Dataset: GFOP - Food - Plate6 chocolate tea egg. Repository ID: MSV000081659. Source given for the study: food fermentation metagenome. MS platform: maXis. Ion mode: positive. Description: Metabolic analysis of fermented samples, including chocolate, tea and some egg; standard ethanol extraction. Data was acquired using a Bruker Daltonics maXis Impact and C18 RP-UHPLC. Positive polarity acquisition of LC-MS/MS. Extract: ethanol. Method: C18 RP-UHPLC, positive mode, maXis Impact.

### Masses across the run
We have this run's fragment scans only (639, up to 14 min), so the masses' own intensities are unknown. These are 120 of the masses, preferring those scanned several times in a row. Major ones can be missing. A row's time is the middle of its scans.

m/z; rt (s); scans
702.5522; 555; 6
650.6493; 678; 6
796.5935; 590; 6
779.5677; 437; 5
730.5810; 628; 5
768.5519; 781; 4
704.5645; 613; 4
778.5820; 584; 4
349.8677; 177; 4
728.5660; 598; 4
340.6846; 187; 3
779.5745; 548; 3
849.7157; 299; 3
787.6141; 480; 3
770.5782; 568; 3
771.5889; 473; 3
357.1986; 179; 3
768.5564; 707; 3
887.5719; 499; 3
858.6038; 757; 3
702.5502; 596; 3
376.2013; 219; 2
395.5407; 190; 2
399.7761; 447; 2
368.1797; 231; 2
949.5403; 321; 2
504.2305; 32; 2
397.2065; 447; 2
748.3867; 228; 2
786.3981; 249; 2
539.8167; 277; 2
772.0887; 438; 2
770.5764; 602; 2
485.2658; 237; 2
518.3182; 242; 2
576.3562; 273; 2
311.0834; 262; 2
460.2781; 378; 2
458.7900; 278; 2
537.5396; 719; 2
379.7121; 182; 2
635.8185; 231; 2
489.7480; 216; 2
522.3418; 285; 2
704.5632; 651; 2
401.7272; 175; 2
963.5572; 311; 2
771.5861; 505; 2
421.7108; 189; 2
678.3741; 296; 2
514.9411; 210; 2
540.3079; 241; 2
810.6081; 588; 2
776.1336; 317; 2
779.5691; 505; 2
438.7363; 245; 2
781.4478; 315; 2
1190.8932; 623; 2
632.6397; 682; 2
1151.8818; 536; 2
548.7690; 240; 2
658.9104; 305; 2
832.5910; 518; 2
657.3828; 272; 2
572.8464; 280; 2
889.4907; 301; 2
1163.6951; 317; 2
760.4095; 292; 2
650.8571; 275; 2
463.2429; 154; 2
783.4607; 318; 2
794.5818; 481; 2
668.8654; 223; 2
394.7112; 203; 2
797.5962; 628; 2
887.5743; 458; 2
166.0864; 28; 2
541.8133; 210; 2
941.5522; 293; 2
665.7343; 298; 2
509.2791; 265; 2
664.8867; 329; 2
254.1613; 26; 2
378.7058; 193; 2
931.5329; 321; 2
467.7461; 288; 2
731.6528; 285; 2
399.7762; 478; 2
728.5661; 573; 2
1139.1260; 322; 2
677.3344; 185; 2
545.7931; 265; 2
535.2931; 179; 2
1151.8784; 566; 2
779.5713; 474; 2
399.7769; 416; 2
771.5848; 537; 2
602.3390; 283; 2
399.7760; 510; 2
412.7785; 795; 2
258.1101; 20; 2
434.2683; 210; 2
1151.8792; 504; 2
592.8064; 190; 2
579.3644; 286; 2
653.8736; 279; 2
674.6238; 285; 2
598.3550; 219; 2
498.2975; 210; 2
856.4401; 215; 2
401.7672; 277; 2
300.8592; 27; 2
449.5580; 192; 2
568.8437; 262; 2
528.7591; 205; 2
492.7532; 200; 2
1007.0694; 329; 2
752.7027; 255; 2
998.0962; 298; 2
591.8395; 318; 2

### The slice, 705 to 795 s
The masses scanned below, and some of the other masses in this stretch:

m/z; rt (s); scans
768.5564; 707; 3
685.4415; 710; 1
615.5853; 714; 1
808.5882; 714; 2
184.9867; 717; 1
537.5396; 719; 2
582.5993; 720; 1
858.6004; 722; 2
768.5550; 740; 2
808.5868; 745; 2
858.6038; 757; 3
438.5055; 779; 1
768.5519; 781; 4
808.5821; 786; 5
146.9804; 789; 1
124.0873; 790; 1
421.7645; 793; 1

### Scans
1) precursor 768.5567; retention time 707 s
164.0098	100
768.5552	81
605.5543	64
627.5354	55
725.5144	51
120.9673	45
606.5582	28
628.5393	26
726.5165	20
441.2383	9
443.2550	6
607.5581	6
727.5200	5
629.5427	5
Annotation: Assigned product ions: 725.5144 C39H75NaO8P+, 627.5354 C39H72NaO4+, 441.2383 C21H39NaO6P+, 164.0098 C2H8NNaO4P+. [M+Na]+ of PE 36:1, C41H80NO8P.

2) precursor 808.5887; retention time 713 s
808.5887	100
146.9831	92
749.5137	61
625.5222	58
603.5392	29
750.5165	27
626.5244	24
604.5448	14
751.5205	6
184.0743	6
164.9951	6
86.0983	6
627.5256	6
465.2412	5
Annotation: Losses from the precursor: C3H9N to 749.5137. Ion C44H84NNaO8P+, likely [M+Na]+ of C44H84NO8P; structure open.

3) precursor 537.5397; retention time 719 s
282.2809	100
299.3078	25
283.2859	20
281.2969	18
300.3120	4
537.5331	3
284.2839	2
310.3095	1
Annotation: Tentatively N-[2-(hexadecanoylamino)ethyl]hexadecanamide, CCCCCCCCCCCCCCCC(=O)NCCNC(=O)CCCCCCCCCCCCCCC or a related isomer (C34H68N2O2, [M+H]+).

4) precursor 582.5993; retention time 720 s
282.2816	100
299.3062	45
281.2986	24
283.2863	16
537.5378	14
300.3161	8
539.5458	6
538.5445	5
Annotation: [M+NH4]+ of C36H72N2O2; probably N-[2-(hexadecanoylamino)ethyl]octadecanamide, CCCCCCCCCCCCCCCCCC(=O)NCCNC(=O)CCCCCCCCCCCCCCC or a near isomer.

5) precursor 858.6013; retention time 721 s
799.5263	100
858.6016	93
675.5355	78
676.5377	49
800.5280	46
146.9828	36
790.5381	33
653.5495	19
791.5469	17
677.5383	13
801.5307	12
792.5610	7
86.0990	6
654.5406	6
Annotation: Losses from the precursor: C3H9N to 799.5263, C5H8 to 790.5381. Likely the lipid PC 40:5 (C48H86NO8P, [M+Na]+).

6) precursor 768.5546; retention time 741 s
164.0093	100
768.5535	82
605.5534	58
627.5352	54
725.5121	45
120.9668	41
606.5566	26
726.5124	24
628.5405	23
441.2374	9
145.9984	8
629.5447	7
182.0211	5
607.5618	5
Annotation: Fragments: 627.5352 C39H72NaO4+, 164.0093 C2H8NNaO4P+. [M+Na]+ of PE 36:1, C41H80NO8P.

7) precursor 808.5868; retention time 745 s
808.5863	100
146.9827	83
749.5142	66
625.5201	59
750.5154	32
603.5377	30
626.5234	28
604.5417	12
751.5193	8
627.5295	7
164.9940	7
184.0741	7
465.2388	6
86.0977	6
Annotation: Losses from the precursor: C3H9N to 749.5142. Ion C44H84NNaO8P+, likely [M+Na]+ of C44H84NO8P; structure open.

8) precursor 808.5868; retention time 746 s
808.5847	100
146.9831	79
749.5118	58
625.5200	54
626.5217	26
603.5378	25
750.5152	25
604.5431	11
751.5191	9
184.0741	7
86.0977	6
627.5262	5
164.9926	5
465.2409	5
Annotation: Losses from the precursor: C3H9N to 749.5118. Peaks explained: 749.5118 C41H75NaO8P+, 164.9926 C2H7NaO5P+, 146.9831 C2H5NaO4P+, 86.0977 C5H12N+. Ion C44H84NNaO8P+, likely [M+Na]+ of C44H84NO8P; structure open. Likely class: Glycerophospholipids.

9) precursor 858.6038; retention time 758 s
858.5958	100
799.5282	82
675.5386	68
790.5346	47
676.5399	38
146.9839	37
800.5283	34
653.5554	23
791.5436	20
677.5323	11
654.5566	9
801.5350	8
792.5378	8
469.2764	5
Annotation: [M+Na]+ of PC 40:5, C48H86NO8P.

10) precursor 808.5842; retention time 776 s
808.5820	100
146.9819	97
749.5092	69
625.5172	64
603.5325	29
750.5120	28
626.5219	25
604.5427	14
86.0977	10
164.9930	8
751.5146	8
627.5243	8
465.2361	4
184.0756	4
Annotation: Losses from the precursor: C3H9N to 749.5092. Ion C44H84NNaO8P+, likely [M+Na]+ of C44H84NO8P; structure open.

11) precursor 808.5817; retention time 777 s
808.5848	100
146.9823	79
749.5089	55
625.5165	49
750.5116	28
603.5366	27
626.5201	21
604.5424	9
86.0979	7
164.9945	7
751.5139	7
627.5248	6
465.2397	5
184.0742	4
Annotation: Losses from the precursor: C3H9N to 749.5089. Assigned ions: 749.5089 C41H75NaO8P+, 146.9823 C2H5NaO4P+. Ion C44H84NNaO8P+, likely [M+Na]+ of C44H84NO8P; structure open. Likely class: Glycerophospholipids.

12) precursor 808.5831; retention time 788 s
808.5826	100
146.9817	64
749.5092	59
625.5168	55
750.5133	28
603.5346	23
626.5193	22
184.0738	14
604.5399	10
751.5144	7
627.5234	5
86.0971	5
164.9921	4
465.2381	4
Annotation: Losses from the precursor: C3H9N to 749.5092. Ion C44H84NNaO8P+, likely [M+Na]+ of C44H84NO8P; structure open. Likely class: Glycerophospholipids.

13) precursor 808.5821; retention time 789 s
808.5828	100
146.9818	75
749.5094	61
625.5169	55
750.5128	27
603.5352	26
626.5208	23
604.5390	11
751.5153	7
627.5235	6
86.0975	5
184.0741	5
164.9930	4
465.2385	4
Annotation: Losses from the precursor: C3H9N to 749.5094. Fragment formulas: 749.5094 C41H75NaO8P+, 146.9818 C2H5NaO4P+. Ion C44H84NNaO8P+, likely [M+Na]+ of C44H84NO8P; structure open.

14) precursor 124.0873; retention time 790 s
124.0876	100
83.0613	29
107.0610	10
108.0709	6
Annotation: Ion formula C6H10N3+; adduct and structure open.

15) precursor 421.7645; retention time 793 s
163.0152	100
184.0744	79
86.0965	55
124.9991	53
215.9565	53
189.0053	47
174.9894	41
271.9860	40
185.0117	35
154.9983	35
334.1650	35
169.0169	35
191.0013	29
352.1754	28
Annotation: By mass alone: 86.0965 C5H12N+. Formula: undetermined. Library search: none.

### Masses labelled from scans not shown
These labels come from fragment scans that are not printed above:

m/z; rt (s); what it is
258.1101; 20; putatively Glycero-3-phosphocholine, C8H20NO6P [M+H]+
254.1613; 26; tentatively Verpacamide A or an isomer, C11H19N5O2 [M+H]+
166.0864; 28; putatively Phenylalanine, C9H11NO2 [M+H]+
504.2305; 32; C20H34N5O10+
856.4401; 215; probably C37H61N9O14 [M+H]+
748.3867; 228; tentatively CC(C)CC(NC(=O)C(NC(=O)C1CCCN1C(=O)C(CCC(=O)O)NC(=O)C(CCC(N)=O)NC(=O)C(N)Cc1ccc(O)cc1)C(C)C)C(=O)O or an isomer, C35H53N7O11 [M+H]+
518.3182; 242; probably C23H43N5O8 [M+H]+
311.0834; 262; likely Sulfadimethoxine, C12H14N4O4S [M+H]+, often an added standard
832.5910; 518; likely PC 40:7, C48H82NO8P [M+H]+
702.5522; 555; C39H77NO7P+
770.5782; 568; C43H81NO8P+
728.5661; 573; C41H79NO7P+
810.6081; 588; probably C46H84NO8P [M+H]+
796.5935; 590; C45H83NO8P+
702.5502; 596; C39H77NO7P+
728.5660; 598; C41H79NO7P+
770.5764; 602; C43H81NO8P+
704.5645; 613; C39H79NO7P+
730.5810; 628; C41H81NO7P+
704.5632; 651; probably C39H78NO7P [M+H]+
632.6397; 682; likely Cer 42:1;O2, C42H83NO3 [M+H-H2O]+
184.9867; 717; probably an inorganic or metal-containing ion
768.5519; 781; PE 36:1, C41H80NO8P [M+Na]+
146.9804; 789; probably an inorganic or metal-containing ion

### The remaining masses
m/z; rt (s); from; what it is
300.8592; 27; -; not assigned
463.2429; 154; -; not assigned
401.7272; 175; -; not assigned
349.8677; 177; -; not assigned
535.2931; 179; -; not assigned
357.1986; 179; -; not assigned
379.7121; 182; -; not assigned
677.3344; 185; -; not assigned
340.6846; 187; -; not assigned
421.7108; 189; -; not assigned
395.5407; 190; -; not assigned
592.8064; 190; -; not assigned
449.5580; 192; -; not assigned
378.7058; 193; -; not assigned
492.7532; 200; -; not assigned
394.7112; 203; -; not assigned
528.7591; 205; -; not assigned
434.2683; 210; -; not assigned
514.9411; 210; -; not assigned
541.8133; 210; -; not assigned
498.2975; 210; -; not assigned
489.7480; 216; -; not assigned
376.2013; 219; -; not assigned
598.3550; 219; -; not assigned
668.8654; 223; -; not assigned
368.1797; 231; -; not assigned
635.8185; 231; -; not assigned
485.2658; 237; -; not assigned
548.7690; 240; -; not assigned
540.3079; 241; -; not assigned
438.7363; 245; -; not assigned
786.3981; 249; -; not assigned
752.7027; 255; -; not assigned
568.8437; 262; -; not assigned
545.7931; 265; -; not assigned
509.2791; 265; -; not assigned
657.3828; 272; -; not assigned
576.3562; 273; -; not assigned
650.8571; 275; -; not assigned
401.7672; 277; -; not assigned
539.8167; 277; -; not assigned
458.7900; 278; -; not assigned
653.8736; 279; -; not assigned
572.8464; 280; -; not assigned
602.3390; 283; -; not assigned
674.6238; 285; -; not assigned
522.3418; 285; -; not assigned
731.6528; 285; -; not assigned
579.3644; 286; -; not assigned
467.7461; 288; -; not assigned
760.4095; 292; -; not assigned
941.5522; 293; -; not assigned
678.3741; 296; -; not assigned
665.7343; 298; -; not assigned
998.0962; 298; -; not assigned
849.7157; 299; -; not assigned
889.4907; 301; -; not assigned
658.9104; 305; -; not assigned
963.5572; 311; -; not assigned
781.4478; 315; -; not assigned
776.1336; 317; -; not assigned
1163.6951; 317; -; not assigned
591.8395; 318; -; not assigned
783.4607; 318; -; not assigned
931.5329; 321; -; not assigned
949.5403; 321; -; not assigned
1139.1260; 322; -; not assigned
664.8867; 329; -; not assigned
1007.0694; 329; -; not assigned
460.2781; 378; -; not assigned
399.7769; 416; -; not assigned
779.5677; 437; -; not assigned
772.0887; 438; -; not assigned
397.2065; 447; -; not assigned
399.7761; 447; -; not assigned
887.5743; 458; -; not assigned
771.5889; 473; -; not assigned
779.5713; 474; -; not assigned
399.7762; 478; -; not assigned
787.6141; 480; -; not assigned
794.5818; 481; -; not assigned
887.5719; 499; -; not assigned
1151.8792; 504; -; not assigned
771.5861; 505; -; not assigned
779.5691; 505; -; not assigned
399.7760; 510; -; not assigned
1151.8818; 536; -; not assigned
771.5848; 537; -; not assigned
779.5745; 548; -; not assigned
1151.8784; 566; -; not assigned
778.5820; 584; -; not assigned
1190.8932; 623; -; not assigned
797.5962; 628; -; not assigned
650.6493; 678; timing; probably [M+H]+ of the molecule that gives 632.6397 (likely Cer 42:1;O2)
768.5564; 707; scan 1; PE 36:1, C41H80NO8P [M+Na]+
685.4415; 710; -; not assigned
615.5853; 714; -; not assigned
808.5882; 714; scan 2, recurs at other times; probably C44H84NO8P [M+Na]+ (perhaps background, or a peak's tail)
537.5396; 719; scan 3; tentatively N-[2-(hexadecanoylamino)ethyl]hexadecanamide or an isomer, C34H68N2O2 [M+H]+, usually a lab contaminant
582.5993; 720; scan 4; likely N-[2-(hexadecanoylamino)ethyl]octadecanamide or an isomer, C36H72N2O2 [M+NH4]+, usually a lab contaminant
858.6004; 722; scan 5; likely PC 40:5, C48H86NO8P [M+Na]+
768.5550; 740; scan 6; PE 36:1, C41H80NO8P [M+Na]+
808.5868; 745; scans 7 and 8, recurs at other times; probably C44H84NO8P [M+Na]+ (perhaps background, or a peak's tail)
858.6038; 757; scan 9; PC 40:5, C48H86NO8P [M+Na]+
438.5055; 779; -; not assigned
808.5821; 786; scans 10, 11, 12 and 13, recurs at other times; probably C44H84NO8P [M+Na]+ (perhaps background, or a peak's tail)
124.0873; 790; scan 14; C6H10N3+
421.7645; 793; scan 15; not assigned
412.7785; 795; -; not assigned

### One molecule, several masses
- At 682 s, 2 masses probably come from one molecule, likely Cer 42:1;O2 (C42H83NO3): 632.6397 [M+H-H2O]+ and 650.6493 [M+H]+.